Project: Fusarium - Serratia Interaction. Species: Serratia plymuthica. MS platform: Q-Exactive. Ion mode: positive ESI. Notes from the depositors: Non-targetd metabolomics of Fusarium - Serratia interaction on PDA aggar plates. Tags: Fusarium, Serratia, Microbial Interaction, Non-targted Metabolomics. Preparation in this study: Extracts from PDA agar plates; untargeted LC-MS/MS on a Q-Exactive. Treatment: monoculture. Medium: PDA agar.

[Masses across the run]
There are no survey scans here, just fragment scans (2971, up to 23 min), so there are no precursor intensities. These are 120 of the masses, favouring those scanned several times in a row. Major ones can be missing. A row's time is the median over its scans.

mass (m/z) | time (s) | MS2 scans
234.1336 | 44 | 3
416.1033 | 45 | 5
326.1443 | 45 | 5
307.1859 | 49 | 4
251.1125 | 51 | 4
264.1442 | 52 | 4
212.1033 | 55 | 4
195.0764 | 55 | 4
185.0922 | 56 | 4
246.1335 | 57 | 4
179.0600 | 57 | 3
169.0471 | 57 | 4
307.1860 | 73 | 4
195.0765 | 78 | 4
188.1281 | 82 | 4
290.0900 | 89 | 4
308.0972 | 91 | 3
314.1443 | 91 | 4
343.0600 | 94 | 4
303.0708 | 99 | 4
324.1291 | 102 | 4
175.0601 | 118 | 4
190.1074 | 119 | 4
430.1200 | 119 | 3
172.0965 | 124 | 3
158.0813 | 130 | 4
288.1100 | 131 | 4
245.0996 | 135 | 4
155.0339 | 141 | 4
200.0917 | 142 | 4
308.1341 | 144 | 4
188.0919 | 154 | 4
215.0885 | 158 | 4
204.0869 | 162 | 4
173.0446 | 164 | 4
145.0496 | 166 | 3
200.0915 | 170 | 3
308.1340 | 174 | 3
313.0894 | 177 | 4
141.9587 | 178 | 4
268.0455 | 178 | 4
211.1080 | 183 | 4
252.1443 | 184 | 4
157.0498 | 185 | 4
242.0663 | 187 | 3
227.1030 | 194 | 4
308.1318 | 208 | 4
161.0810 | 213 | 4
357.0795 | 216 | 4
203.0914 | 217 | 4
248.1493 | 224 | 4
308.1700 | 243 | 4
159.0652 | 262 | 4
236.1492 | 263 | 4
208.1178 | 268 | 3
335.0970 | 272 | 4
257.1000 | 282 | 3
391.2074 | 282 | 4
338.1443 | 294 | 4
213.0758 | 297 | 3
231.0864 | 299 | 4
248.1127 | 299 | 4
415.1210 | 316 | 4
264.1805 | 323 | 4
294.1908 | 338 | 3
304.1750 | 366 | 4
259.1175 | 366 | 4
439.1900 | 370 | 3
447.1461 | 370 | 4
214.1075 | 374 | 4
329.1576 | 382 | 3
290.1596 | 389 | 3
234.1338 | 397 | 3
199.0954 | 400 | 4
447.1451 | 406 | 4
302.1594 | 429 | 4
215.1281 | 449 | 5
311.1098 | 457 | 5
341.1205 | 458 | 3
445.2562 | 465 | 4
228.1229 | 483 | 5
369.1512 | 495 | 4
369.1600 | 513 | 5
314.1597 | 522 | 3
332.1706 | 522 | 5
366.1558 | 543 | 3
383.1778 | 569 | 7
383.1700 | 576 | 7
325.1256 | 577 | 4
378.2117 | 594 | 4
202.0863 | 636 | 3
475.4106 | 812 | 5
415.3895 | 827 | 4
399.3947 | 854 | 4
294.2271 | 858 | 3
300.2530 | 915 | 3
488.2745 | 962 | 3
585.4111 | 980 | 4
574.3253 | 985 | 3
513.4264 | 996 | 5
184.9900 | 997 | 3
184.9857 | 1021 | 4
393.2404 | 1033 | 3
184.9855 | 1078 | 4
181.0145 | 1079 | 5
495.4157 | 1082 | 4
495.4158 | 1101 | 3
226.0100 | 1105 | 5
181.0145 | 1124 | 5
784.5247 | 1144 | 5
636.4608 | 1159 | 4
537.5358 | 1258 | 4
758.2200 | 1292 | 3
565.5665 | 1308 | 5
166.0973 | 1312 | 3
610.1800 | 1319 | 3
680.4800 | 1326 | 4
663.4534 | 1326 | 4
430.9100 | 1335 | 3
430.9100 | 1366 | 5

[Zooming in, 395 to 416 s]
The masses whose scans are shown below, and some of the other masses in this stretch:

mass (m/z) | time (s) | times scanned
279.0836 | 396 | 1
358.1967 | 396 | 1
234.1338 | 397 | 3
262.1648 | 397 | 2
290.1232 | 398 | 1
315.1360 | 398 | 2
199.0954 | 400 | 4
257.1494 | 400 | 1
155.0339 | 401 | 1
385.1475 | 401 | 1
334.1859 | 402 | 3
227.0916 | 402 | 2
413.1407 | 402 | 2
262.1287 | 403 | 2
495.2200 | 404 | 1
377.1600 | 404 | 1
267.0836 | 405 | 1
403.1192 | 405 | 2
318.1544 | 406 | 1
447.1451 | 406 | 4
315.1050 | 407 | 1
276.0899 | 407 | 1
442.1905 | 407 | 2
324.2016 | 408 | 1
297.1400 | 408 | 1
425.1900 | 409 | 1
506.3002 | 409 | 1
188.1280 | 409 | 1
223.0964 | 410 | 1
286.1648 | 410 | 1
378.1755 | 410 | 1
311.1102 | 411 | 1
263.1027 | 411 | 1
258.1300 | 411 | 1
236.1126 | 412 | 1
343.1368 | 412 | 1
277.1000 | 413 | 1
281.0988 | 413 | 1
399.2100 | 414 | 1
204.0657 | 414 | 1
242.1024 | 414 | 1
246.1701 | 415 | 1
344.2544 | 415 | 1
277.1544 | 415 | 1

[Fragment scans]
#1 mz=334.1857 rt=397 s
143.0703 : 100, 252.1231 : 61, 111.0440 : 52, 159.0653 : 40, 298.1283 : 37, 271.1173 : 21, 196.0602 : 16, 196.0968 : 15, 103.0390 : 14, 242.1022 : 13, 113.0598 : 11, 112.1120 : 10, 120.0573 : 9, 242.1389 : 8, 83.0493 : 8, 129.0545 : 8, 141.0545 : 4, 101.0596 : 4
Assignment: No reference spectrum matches. Ranked ion formulas (unconfirmed): C15H28NO7+, score 0.36. By mass alone: 113.0598 C6H9O2+, 112.1120 C7H14N+, 103.0390 C4H7O3+, 83.0493 C5H7O+.

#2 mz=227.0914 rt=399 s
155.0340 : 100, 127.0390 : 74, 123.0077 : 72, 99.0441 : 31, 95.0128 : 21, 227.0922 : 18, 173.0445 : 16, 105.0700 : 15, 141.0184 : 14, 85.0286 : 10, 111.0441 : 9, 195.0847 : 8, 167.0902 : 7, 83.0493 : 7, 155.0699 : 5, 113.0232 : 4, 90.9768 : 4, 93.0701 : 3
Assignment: C11H15O5+; most likely C11H14O5 as [M+H]+. No structure assigned. Estimated probability 0.81.
Peak assignments:
  227.0922 C11H15O5+ (precursor)
  173.0445 C7H9O5+
  155.0699 C8H11O3+
  155.0340 C7H7O4+
  141.0184 C6H5O4+
  127.0390 C6H7O3+
  111.0441 C6H7O2+
  105.0700 C8H9+
  99.0441 C5H7O2+
  95.0128 C5H3O2+
  85.0286 C4H5O2+
  83.0493 C5H7O+

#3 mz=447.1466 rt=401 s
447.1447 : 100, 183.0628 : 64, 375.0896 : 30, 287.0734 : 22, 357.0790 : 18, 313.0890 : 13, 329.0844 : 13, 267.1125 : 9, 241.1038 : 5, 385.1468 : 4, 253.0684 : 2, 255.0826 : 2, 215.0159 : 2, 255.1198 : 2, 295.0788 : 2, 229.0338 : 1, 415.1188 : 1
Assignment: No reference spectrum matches. No confident formula.

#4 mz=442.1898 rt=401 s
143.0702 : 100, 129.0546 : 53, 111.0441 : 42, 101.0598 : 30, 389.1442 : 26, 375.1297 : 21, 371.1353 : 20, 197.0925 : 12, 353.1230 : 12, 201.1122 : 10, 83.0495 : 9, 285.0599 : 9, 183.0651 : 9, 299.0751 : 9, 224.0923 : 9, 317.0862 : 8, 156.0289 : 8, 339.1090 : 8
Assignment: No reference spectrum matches. Ranked ion formulas (unconfirmed): C17H32NO12+, score 0.17. By mass alone: 111.0441 C6H7O2+, 101.0598 C5H9O2+, 83.0495 C5H7O+.

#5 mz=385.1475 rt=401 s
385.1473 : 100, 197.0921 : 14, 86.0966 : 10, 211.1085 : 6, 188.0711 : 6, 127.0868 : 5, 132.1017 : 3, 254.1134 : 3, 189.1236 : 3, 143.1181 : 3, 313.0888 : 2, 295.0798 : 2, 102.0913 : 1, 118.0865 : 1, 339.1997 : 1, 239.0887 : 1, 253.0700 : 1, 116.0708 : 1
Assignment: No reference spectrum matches. Ranked ion formulas (unconfirmed): C14H21N6O7+, score 0.11. By mass alone: 143.1181 C7H15N2O+, 127.0868 C6H11N2O+, 118.0865 C5H12NO2+, 116.0708 C5H10NO2+, 86.0966 C5H12N+. Possible markers: 86.0966 (leucine or isoleucine immonium).

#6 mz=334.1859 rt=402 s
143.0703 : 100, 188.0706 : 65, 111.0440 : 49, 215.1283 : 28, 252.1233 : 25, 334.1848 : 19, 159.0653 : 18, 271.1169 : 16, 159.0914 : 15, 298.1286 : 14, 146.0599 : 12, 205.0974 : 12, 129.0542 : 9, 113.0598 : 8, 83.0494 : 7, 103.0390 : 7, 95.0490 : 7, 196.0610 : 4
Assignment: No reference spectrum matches. No confident formula. By mass alone: 159.0914 C10H11N2+, 113.0598 C6H9O2+, 103.0390 C4H7O3+, 83.0494 C5H7O+.

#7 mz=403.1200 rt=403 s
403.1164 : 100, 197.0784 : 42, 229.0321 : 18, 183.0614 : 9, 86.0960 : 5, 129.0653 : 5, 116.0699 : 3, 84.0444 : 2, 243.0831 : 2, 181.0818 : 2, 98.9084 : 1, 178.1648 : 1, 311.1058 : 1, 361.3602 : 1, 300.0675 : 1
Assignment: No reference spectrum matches. No confident formula. By mass alone: 129.0653 C5H9N2O2+, 116.0699 C5H10NO2+, 86.0960 C5H12N+, 84.0444 C4H6NO+.

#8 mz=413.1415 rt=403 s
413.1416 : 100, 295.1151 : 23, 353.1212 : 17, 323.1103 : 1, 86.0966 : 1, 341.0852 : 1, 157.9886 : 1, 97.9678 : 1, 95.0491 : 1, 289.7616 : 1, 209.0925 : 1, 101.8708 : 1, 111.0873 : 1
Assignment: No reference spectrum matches. No confident formula. Precursor loses C2H4O2 to 353.1212.

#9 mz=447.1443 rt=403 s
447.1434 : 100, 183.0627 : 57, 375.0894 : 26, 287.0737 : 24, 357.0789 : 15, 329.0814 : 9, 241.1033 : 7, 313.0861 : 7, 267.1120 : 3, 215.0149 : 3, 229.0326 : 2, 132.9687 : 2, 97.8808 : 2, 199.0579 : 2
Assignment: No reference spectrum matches. No confident formula.

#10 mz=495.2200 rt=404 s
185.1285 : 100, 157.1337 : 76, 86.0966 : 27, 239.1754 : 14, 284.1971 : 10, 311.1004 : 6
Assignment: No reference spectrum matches. Ranked ion formulas (unconfirmed): C20H35N2O12+, score 0.14; C21H31N6O8+, score 0.08. By mass alone: 157.1337 C8H17N2O+, 86.0966 C5H12N+. Possible markers: 86.0966 (leucine or isoleucine immonium).

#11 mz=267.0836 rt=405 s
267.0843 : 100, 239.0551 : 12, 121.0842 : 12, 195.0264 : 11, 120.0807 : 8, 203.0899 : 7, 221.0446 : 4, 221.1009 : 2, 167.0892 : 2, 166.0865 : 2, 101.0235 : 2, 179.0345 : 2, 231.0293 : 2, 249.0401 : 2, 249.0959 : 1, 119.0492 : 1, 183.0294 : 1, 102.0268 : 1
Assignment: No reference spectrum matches. No confident formula. By mass alone: 120.0807 C8H10N+, 101.0235 C4H5O3+. Possible markers: 120.0807 (phenylalanine immonium).

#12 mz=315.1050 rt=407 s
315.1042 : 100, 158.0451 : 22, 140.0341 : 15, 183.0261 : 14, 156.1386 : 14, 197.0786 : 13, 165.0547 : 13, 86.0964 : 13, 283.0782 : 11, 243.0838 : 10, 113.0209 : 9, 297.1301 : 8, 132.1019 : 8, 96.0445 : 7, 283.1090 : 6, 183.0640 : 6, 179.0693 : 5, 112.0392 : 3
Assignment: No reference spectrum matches. No confident formula. Precursor loses CH4O to 283.0782, C5H8O4 to 183.0640. By mass alone: 140.0341 C6H6NO3+, 112.0392 C5H6NO2+, 96.0445 C5H6NO+, 86.0964 C5H12N+. Possible markers: 86.0964 (leucine or isoleucine immonium).

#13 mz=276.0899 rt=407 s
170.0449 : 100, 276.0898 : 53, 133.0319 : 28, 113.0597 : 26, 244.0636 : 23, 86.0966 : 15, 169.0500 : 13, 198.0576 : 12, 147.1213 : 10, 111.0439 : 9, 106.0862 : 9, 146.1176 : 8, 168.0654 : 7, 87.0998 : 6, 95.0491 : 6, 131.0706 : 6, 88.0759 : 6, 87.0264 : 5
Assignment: Reads as calcium adduct ion (CaC11H16N4O2+). Estimated probability 0.51.

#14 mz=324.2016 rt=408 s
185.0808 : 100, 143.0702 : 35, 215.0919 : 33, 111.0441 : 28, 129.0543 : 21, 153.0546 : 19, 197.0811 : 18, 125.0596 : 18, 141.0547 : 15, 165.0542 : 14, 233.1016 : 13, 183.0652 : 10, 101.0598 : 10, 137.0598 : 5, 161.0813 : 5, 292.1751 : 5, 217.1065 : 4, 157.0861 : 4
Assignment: Best ion formula, uncertain: C14H30NO7+. The call may need more than this one scan. Much of the strong signal is not assigned to this ion.

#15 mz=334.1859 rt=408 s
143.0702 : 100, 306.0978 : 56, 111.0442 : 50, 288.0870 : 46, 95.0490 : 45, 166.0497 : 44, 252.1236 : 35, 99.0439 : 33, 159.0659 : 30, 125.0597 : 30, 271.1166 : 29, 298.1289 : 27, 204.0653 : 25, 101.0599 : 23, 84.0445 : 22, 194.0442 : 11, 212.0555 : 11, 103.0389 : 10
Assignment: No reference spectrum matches. No confident formula. By mass alone: 111.0442 C6H7O2+, 103.0389 C4H7O3+, 101.0599 C5H9O2+, 84.0445 C4H6NO+. Possible markers: 84.0445 (glutamate or glutamine fragment).

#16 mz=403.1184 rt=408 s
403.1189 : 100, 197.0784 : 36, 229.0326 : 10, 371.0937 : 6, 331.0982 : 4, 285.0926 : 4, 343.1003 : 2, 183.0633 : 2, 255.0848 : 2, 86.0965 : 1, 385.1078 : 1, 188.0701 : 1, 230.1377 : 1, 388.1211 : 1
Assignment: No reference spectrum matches. No confident formula. Precursor loses CH4O to 371.0937.

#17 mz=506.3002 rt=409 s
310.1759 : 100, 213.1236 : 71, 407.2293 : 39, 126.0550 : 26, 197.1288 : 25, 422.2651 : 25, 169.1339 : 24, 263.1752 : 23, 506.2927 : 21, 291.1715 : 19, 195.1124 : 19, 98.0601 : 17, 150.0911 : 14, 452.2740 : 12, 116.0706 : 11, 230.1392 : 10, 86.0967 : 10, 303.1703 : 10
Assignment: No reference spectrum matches. No confident formula. By mass alone: 169.1339 C9H17N2O+, 116.0706 C5H10NO2+, 86.0967 C5H12N+.

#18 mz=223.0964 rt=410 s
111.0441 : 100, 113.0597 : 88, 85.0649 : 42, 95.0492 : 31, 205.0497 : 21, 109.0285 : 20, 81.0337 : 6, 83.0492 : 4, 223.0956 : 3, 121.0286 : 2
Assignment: Composition C12H15O4+; not identified further. Estimated probability 1.00.
Peak assignments:
  223.0956 C12H15O4+ (precursor)
  113.0597 C6H9O2+
  111.0441 C6H7O2+
  109.0285 C6H5O2+
  95.0492 C6H7O+
  85.0649 C5H9O+
  81.0337 C5H5O+

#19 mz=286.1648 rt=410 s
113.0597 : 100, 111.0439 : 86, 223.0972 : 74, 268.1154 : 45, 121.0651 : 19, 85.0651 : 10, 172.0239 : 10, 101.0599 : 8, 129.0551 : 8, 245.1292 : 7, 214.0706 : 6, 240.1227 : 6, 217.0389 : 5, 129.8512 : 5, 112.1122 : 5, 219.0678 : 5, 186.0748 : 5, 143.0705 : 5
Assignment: C14H24NO5+; most likely C14H20O5 as [M+NH4]+. No structure assigned. Estimated probability 0.72.
Peak assignments:
  240.1227 C12H18NO4+
  223.0972 C12H15O4+
  214.0706 C9H12NO5+
  172.0239 C6H6NO5+
  143.0705 C7H11O3+
  129.0551 C6H9O3+
  121.0651 C8H9O+
  113.0597 C6H9O2+
  111.0439 C6H7O2+
  101.0599 C5H9O2+
  85.0651 C5H9O+

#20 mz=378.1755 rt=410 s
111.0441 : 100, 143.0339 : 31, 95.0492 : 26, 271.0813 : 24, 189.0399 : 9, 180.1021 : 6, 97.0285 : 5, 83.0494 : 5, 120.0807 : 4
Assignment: Best ion formula, uncertain: C16H28NO9+. A better scan would help confirm this. Estimated probability 0.67.
Peak assignments:
  189.0399 C7H9O6+
  180.1021 C10H14NO2+
  143.0339 C6H7O4+
  120.0807 C8H10N+
  111.0441 C6H7O2+
  97.0285 C5H5O2+
  95.0492 C6H7O+
  83.0494 C5H7O+

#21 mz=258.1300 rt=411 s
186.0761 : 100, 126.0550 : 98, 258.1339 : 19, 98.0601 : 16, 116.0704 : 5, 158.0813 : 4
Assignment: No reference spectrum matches. No confident formula. By mass alone: 116.0704 C5H10NO2+.

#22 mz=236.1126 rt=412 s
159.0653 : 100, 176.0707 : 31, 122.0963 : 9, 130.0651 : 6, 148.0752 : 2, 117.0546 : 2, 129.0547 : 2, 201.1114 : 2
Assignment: Likely triacetin, CC(=O)OCC(COC(C)=O)OC(C)=O (C9H14O6, [M+NH4]+). Estimated probability 0.70.
Candidates for C9H14O6 [M+NH4]+, with the chance of each:
  triacetin, CC(=O)OCC(COC(C)=O)OC(C)=O, p=70%
  [2-acetyloxy-2-(2-oxopropoxy)ethyl] acetate, CC(=O)COC(COC(C)=O)OC(C)=O, p=6%
  1,1-diacetyloxypropan-2-yl acetate, CC(=O)OC(C)C(OC(C)=O)OC(C)=O, p=4%
  2,2-diacetyloxypropyl acetate, CC(=O)OCC(C)(OC(C)=O)OC(C)=O, p=3%
  not listed, p=17%
Peak assignments:
  159.0653 C7H11O4+

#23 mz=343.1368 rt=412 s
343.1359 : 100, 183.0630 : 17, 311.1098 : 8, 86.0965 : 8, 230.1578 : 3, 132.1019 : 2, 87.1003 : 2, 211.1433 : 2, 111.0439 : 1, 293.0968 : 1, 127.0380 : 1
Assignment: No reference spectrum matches. No confident formula. Precursor loses CH4O to 311.1098. By mass alone: 86.0965 C5H12N+. Possible markers: 86.0965 (leucine or isoleucine immonium).

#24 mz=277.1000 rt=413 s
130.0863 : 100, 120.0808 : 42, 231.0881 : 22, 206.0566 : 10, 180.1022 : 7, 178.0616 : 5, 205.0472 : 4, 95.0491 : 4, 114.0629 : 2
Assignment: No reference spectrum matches. Ranked ion formulas (unconfirmed): C14H17N2O2S+, score 0.31. By mass alone: 120.0808 C8H10N+. Possible markers: 120.0808 (phenylalanine immonium).

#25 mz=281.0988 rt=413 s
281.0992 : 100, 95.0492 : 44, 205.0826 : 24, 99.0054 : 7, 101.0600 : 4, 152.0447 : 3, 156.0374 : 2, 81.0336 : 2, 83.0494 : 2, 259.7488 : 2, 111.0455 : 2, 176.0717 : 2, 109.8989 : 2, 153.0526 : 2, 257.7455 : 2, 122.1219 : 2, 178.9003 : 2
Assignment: C12H18NaO6+; most likely C12H18O6 as [M+Na]+. No structure assigned. Estimated probability 0.72.
Peak assignments:
  281.0992 C12H18NaO6+ (precursor)
  205.0826 C10H14NaO3+
  101.0600 C5H9O2+
  99.0054 C2H4NaO3+
  95.0492 C6H7O+
  83.0494 C5H7O+
  81.0336 C5H5O+

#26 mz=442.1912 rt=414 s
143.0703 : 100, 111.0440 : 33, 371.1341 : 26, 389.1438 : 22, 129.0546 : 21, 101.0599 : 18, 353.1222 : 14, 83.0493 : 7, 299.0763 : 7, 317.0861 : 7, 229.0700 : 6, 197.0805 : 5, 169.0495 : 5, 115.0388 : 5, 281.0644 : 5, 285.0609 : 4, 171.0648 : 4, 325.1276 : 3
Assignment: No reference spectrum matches. No confident formula. By mass alone: 143.0703 C7H11O3+, 101.0599 C5H9O2+, 83.0493 C5H7O+.

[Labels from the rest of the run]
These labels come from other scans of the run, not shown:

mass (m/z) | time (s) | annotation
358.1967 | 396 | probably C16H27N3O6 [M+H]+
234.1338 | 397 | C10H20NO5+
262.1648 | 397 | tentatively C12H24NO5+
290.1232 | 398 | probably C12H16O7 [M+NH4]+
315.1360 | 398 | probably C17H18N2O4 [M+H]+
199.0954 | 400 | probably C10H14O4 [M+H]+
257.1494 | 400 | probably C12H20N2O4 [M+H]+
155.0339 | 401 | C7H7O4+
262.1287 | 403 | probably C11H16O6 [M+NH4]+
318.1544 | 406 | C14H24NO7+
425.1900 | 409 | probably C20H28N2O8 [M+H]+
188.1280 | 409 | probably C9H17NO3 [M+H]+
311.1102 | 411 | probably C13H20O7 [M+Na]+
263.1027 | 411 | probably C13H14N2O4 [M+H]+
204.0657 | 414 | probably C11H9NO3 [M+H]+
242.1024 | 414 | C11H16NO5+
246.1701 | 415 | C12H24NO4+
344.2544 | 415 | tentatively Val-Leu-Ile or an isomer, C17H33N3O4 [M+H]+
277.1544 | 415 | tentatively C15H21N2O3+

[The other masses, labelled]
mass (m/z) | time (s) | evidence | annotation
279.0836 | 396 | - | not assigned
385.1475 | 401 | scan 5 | not assigned
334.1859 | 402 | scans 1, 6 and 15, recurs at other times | not assigned (perhaps background, or a peak's tail)
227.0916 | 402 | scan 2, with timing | probably [M+H-H2O]+ of the molecule that gives 262.1287 (C11H16O6)
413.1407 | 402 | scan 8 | not assigned
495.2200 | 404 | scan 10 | not assigned
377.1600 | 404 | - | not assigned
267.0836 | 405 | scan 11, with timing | probably [M+Na]+ of the molecule that gives 262.1287 (C11H16O6)
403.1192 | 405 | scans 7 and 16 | not assigned
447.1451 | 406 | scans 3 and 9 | not assigned
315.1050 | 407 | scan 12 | not assigned
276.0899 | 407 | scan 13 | probably a calcium adduct ion
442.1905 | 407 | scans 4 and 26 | not assigned
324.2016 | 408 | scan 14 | tentatively C14H30NO7+ (the spectrum may be mixed)
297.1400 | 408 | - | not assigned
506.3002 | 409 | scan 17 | not assigned
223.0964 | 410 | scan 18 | C12H15O4+
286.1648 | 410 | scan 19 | probably C14H20O5 [M+NH4]+
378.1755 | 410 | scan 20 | tentatively C16H28NO9+
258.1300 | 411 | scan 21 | not assigned
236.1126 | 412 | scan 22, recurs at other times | likely triacetin, C9H14O6 [M+NH4]+ (perhaps background, or a peak's tail)
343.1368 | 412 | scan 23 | not assigned
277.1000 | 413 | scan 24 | not assigned
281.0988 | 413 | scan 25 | probably C12H18O6 [M+Na]+
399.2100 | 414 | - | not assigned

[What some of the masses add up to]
- At 403 s, 3 masses probably come from one molecule, C11H16O6: 262.1287 [M+NH4]+, 267.0836 [M+Na]+ and 227.0916 [M+H-H2O]+.